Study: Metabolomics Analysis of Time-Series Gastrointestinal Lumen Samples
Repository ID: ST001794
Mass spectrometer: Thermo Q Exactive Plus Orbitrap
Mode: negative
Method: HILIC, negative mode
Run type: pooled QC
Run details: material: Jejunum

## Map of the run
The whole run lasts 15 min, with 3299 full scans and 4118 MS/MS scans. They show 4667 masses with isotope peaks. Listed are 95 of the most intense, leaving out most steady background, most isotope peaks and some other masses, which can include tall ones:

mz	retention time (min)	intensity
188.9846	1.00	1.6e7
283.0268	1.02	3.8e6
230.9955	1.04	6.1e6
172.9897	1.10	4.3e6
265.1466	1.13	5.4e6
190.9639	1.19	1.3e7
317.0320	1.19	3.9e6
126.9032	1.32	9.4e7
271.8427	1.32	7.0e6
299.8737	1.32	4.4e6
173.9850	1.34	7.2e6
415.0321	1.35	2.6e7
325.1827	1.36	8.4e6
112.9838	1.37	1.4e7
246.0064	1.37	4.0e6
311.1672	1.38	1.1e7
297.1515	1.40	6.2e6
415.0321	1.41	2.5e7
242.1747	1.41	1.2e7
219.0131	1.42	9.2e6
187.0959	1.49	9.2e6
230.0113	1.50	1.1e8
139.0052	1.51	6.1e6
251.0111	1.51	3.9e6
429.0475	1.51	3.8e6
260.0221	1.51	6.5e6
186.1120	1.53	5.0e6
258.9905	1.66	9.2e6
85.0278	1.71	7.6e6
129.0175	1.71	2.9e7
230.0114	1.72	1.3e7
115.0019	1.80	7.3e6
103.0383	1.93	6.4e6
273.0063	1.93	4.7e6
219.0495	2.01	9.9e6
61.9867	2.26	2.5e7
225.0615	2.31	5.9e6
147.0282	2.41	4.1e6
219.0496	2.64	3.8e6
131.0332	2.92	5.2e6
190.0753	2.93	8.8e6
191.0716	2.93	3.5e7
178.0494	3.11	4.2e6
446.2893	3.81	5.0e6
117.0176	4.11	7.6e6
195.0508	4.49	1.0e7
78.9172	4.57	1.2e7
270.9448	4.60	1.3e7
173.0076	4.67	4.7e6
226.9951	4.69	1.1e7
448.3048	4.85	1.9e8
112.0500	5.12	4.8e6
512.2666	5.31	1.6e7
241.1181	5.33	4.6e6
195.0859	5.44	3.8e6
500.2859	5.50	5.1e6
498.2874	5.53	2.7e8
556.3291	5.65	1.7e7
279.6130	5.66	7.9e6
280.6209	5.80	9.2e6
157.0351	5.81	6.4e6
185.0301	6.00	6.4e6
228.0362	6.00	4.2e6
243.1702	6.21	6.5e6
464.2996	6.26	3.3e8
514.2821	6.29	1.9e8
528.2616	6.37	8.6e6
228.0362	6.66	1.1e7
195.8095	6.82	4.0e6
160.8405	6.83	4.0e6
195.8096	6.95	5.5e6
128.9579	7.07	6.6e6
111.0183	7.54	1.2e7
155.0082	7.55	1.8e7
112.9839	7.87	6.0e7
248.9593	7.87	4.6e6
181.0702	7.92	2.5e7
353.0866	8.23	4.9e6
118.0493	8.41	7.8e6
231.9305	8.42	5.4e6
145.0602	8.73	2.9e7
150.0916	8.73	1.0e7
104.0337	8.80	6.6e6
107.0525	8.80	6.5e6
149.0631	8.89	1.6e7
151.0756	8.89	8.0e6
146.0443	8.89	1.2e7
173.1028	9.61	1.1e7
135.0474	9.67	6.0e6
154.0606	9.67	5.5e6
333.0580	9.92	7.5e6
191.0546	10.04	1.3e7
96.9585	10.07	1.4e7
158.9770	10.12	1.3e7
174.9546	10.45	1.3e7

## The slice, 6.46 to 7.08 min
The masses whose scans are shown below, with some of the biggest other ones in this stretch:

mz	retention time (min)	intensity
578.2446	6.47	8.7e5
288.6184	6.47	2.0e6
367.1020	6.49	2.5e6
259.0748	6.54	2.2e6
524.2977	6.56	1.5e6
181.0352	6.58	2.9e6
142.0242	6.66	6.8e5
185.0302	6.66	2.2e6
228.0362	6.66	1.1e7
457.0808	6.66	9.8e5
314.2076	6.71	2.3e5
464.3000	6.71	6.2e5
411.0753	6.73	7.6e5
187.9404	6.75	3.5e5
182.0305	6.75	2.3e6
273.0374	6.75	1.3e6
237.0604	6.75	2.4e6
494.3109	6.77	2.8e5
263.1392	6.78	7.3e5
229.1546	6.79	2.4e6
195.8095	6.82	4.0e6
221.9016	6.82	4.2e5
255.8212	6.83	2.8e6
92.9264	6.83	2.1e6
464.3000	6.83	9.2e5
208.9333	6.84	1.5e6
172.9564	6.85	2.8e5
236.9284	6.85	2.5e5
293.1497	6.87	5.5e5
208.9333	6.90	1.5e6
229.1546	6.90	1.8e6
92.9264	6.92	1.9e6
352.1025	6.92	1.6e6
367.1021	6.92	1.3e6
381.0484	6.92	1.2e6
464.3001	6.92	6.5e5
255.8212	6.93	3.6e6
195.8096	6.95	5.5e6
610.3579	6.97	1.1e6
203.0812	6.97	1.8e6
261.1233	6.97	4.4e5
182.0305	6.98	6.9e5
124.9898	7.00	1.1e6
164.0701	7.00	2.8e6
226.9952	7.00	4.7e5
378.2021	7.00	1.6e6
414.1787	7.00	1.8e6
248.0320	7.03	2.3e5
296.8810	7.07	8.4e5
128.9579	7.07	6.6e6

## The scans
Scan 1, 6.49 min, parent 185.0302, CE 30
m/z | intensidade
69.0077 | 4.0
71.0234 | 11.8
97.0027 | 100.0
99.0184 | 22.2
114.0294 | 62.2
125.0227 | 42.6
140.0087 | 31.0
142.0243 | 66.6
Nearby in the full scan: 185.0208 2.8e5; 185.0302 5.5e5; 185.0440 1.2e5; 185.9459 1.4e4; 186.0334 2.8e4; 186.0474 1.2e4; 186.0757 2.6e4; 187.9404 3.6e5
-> Ion formula probably C5H5N4O4-.
Fragment ions: 69.0077 = C2HN2O-; 71.0234 = C2H3N2O-; 97.0027 = C3HN2O2- (C2H4N2O2 lost); 99.0184 = C3H3N2O2- (C2H2N2O2 lost); 114.0294 = C3H4N3O2- (C2HNO2 lost); 125.0227 = C4H3N3O2-•; 140.0087 = C4H2N3O3- (CH3NO lost); 142.0243 = C4H4N3O3- (HNCO lost)

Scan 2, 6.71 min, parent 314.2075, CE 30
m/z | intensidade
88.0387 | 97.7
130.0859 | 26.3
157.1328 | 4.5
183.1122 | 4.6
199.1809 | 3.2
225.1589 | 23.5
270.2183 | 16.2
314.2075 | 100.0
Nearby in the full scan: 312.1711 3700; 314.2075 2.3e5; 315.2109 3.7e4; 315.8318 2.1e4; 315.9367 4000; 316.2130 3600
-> Composition C15H28N3O4-; not identified further. Likely class: Polypeptides.
Fragment ions: 88.0387 = C3H6NO2-; 130.0859 = C6H12NO2-; 157.1328 = C8H17N2O-; 183.1122 = C9H15N2O2-; 225.1589 = C12H21N2O2- (C3H7NO2 lost); 314.2075 = precursor

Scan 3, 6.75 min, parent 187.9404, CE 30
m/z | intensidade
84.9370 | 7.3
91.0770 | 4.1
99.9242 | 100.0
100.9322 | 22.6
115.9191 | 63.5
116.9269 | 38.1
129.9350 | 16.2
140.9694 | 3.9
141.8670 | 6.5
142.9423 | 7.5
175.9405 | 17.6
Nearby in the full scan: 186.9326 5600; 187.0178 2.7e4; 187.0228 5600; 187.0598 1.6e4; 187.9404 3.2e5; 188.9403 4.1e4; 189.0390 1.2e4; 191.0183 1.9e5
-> Reads as inorganic or metal-containing ion.

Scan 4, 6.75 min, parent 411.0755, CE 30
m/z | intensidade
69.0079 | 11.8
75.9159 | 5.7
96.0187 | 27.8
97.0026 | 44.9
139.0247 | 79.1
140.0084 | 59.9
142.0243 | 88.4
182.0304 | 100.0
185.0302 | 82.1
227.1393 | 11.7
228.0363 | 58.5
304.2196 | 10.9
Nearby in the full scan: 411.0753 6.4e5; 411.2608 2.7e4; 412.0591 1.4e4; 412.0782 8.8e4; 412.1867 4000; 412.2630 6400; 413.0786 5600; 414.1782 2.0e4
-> Low-mass fragments fit 96.0187 C3H2N3O-, 69.0079 C2HN2O-.

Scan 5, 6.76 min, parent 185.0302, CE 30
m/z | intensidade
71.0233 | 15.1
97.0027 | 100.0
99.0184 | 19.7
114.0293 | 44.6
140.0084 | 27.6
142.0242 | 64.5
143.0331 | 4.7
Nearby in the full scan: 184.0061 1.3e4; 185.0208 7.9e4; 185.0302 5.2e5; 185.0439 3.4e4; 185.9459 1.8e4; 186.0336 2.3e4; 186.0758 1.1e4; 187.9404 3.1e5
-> Ion formula probably C5H5N4O4-.
Fragment ions: 71.0233 = C2H3N2O-; 97.0027 = C3HN2O2- (C2H4N2O2 lost); 99.0184 = C3H3N2O2- (C2H2N2O2 lost); 114.0293 = C3H4N3O2- (C2HNO2 lost); 140.0084 = C4H2N3O3- (CH3NO lost); 142.0242 = C4H4N3O3- (HNCO lost)

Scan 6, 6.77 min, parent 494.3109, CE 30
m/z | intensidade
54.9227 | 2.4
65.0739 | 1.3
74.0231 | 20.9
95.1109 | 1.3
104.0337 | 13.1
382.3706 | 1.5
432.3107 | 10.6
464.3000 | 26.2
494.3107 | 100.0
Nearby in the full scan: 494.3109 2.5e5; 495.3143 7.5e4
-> Composition C27H44NO7-; not identified further. Likely class: Steroids and steroid derivatives.
Fragment ions: 74.0231 = C2H4NO2-; 104.0337 = C3H6NO3-; 432.3107 = C26H42NO4- (CH2O3 lost); 464.3000 = C26H42NO6- (CH2O lost); 494.3107 = precursor

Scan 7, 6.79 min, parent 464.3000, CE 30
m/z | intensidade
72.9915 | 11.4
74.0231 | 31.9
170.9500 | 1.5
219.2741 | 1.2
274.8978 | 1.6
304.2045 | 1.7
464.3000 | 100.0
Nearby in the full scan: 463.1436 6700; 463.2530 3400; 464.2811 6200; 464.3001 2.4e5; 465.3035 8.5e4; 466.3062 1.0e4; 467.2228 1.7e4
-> Likely formula C26H43NO6 ([M-H]-, ion C26H42NO6-). Likely class: Steroids and steroid derivatives.
Fragment ions: 72.9915 = C2HO3-; 74.0231 = C2H4NO2-; 464.3000 = precursor
Candidates for C26H43NO6 [M-H]-, with the chance of each: CC(CCC(=O)NCC(=O)O)C1CCC2C3CC(O)C4CC(O)CCC4(C)C3CC(O)C12C (7%); glycocholic acid, CC(CCC(=O)NCC(=O)O)C1CCC2C3C(O)CC4CC(O)CCC4(C)C3CC(O)C12C (6%); glycohyocholic acid, CC(CCC(=O)NCC(=O)O)C1CCC2C3C(O)C(O)C4CC(O)CCC4(C)C3CCC12C (4%); CC(CCC(=O)NCC(=O)O)C1CCC2C3(O)CCC4CC(O)CCC4(C)C3CC(O)C12C (4%); not listed (79%)

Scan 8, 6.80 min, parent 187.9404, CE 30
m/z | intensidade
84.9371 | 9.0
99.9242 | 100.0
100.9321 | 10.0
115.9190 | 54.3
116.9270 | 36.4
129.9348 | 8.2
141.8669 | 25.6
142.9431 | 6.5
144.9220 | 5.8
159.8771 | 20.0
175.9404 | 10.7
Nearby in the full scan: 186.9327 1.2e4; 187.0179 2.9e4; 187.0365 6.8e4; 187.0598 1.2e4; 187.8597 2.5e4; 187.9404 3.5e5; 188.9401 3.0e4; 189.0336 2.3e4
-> Reads as inorganic or metal-containing ion.

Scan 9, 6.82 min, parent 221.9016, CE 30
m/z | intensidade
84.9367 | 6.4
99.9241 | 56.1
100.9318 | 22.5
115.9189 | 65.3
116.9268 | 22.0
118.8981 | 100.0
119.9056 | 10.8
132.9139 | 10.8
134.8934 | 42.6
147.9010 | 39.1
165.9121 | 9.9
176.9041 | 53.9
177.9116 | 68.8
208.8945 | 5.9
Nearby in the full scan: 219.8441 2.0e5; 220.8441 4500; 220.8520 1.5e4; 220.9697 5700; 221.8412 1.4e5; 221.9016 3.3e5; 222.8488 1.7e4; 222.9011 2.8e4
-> Reads as inorganic or metal-containing ion.

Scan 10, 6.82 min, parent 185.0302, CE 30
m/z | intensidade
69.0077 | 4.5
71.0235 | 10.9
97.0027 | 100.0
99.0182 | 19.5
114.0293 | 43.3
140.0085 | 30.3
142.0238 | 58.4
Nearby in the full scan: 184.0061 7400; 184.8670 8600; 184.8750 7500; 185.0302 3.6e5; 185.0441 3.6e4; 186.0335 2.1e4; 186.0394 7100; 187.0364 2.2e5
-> Ion formula probably C5H5N4O4-.
Fragment ions: 69.0077 = C2HN2O-; 71.0235 = C2H3N2O-; 97.0027 = C3HN2O2- (C2H4N2O2 lost); 99.0182 = C3H3N2O2- (C2H2N2O2 lost); 114.0293 = C3H4N3O2- (C2HNO2 lost); 140.0085 = C4H2N3O3- (CH3NO lost); 142.0238 = C4H4N3O3- (HNCO lost)

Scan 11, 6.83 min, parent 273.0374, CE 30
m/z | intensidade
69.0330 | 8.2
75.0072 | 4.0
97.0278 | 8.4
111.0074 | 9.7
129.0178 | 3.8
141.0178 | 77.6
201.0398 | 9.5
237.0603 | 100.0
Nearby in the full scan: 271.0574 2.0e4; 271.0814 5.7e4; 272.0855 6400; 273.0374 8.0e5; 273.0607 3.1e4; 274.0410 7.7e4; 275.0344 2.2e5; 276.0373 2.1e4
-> Likely formula C8H14O8 ([M+Cl]-, ion C8H14ClO8-).
Fragment ions: 69.0330 = C4H5O-; 97.0278 = C5H5O2-; 111.0074 = C5H3O3-; 141.0178 = C6H5O4-; 201.0398 = C8H9O6-; 237.0603 = C8H13O8- (HCl lost)
Candidates for C8H14O8 [M+Cl]-, with the chance of each: 3,4,5-trihydroxy-6-(1,2,3-trihydroxypropyl)oxan-2-one, O=C1OC(C(O)C(O)CO)C(O)C(O)C1O (9%); O=C1OC(C(O)C(O)C(O)CO)C(O)C1O (9%); O=C(O)C(=O)CC(O)C(O)C(O)C(O)CO (5%); 1,2,3,6,7,8-hexahydroxyoctane-4,5-dione, O=C(C(=O)C(O)C(O)CO)C(O)C(O)CO (5%); 3-Deoxy-manno-oct-2-ulosonic acid, O=C(O)C1(O)CC(O)C(O)C(C(O)CO)O1 (5%); not listed (67%)

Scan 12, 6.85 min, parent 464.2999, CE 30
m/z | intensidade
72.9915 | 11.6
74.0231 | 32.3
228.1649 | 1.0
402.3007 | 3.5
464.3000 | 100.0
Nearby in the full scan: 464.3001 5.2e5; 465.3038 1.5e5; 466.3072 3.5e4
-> Tentatively glycocholic acid, CC(CCC(=O)NCC(=O)O)C1CCC2C3C(O)CC4CC(O)CCC4(C)C3CC(O)C12C (C26H43NO6, [M-H]-). Likely class: Steroids and steroid derivatives.
Fragment ions: 72.9915 = C2HO3-; 74.0231 = C2H4NO2-; 464.3000 = precursor
Candidates for C26H43NO6 [M-H]-, with the chance of each: glycocholic acid, CC(CCC(=O)NCC(=O)O)C1CCC2C3C(O)CC4CC(O)CCC4(C)C3CC(O)C12C (60%); glycohyocholic acid, CC(CCC(=O)NCC(=O)O)C1CCC2C3C(O)C(O)C4CC(O)CCC4(C)C3CCC12C (4%); not listed (36%)

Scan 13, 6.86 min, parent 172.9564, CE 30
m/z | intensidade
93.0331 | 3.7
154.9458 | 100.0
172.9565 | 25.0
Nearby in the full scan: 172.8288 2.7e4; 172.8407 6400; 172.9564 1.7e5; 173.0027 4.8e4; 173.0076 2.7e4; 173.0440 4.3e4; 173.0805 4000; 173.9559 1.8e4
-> Reads as inorganic or metal-containing ion.

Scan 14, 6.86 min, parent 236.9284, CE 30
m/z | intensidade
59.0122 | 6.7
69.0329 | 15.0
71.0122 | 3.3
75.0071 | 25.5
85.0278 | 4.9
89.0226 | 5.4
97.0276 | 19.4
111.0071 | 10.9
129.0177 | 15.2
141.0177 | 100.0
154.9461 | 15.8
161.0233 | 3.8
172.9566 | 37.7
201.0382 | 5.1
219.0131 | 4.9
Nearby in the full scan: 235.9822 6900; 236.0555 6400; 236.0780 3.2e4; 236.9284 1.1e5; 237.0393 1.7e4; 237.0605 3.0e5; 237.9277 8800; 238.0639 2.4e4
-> Unassigned. The spectrum may be mixed.

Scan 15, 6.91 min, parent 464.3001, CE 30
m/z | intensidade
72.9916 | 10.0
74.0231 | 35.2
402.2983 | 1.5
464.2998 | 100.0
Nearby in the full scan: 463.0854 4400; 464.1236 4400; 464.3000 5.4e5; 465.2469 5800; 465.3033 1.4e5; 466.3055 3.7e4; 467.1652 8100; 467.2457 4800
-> Tentatively glycocholic acid, CC(CCC(=O)NCC(=O)O)C1CCC2C3C(O)CC4CC(O)CCC4(C)C3CC(O)C12C (C26H43NO6, [M-H]-). Likely class: Steroids and steroid derivatives.
Fragment ions: 72.9916 = C2HO3-; 74.0231 = C2H4NO2-; 402.2983 = C25H40NO3- (CH2O3 lost); 464.2998 = precursor
Candidates for C26H43NO6 [M-H]-, with the chance of each: glycocholic acid, CC(CCC(=O)NCC(=O)O)C1CCC2C3C(O)CC4CC(O)CCC4(C)C3CC(O)C12C (60%); glycohyocholic acid, CC(CCC(=O)NCC(=O)O)C1CCC2C3C(O)C(O)C4CC(O)CCC4(C)C3CCC12C (4%); not listed (36%)

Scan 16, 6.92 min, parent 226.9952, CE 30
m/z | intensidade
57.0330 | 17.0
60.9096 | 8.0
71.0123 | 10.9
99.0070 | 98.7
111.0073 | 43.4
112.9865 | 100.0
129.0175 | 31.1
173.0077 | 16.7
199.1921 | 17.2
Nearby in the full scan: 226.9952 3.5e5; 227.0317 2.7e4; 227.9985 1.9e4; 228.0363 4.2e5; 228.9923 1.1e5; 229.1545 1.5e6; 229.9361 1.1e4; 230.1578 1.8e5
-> Likely formula C6H9ClO7 ([M-H]-, ion C6H8ClO7-).
Fragment ions: 57.0330 = C3H5O-; 71.0123 = C3H3O2-; 99.0070 = C4H3O3-; 111.0073 = C5H3O3-; 112.9865 = C4HO4-; 129.0175 = C5H5O4- (CH3ClO3 lost); 173.0077 = C6H5O6-
Candidates, with the chance of each: O=C1OC(C(O)CO)C2(O)OC12O as [M+Cl]- (8%); 5-[(1S)-1,2-dihydroxyethyl]-4-hydroperoxyoxolane-2,3-dione, O=C1OC(C(O)CO)C(OO)C1=O as [M+Cl]- (7%); 5-[(1S)-1,2-dihydroxyethyl]-3,3-dihydroxyoxolane-2,4-dione, O=C1OC(C(O)CO)C(=O)C1(O)O as [M+Cl]- (6%); O=C(O)C(O)C(O)C(Cl)C(O)C(=O)O as [M-H]- (in silico) (4%); not listed (75%)

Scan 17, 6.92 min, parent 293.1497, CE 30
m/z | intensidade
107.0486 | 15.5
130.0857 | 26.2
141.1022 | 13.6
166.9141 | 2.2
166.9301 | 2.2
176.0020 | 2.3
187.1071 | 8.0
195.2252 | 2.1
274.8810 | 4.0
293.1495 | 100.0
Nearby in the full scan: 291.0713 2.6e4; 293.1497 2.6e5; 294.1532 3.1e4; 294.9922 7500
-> Tentatively H-Tyr-Leu-OH, CC(C)CC(NC(=O)C(N)Cc1ccc(O)cc1)C(=O)O or a related isomer (C15H22N2O4, [M-H]-). Likely class: Carboxylic acids and derivatives.
Fragment ions: 107.0486 = C7H7O-; 130.0857 = C6H12NO2-; 141.1022 = C7H13N2O-; 187.1071 = C8H15N2O3-; 293.1495 = precursor

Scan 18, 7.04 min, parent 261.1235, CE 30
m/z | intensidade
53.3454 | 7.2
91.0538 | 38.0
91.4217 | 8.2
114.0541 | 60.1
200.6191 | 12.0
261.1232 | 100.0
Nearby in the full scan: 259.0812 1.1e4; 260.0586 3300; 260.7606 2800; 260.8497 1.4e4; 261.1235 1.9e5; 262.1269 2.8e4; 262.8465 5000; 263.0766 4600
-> Ion formula probably C14H17N2O3-. Likely class: Carboxylic acids and derivatives.
Fragment ions: 91.0538 = C7H7-; 114.0541 = C5H8NO2-; 261.1232 = precursor

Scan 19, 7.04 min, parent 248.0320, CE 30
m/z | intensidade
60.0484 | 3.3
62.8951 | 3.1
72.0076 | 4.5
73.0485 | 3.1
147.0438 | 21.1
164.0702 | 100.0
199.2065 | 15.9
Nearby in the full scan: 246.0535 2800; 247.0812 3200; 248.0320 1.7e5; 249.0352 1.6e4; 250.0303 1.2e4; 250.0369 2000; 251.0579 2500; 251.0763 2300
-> Formula candidates: C9H11ClNO5-, score 0.45.

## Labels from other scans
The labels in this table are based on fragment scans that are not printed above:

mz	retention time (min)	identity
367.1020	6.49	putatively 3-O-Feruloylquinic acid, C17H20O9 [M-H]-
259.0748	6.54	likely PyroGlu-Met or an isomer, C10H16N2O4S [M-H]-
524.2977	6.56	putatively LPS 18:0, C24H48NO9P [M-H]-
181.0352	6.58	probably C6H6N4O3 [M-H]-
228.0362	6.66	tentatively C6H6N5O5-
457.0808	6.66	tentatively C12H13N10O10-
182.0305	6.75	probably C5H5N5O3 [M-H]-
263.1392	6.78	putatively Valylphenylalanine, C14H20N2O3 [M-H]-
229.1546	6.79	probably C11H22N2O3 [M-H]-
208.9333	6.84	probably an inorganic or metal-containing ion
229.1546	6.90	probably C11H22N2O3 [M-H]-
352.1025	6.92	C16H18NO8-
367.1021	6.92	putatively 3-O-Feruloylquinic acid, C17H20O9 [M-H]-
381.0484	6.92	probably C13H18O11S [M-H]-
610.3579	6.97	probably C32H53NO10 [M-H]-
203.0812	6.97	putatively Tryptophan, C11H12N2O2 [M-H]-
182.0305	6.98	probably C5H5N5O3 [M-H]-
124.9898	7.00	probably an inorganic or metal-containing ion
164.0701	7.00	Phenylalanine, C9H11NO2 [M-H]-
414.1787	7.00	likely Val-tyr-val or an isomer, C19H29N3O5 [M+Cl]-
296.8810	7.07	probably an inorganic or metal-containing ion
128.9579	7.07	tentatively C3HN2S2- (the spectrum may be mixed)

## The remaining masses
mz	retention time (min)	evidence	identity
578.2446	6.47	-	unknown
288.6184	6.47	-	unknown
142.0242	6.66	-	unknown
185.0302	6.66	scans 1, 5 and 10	tentatively C5H5N4O4-
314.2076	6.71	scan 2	C15H28N3O4-
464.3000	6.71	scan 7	probably C26H43NO6 [M-H]-
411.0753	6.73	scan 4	unknown
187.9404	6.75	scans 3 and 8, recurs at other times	probably an inorganic or metal-containing ion (perhaps background, or a peak's tail)
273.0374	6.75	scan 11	probably C8H14O8 [M+Cl]-
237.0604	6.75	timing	probably [M-H]- of the molecule that gives 273.0374 (C8H14O8)
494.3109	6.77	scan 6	C27H44NO7-
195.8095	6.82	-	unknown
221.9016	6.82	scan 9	probably an inorganic or metal-containing ion
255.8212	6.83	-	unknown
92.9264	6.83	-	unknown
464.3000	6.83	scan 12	tentatively glycocholic acid, C26H43NO6 [M-H]-
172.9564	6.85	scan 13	probably an inorganic or metal-containing ion
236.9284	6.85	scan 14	unknown
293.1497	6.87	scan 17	tentatively H-Tyr-Leu-OH or an isomer, C15H22N2O4 [M-H]-
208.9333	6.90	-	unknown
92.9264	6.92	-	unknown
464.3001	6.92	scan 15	tentatively glycocholic acid, C26H43NO6 [M-H]-
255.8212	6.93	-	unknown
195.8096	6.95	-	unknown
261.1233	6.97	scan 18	tentatively C14H17N2O3-
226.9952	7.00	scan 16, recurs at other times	probably C6H9ClO7 [M-H]- (perhaps background, or a peak's tail)
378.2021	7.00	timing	probably [M-H]- of the molecule that gives 414.1787 (likely Val-tyr-val or an isomer)
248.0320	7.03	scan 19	unknown

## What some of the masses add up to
- At 6.75 min, 2 masses probably come from one molecule, C8H14O8: 273.0374 [M+Cl]- and 237.0604 [M-H]-.
- At 7.00 min, 2 masses probably come from one molecule, likely Val-tyr-val or an isomer (C19H29N3O5): 414.1787 [M+Cl]- and 378.2021 [M-H]-.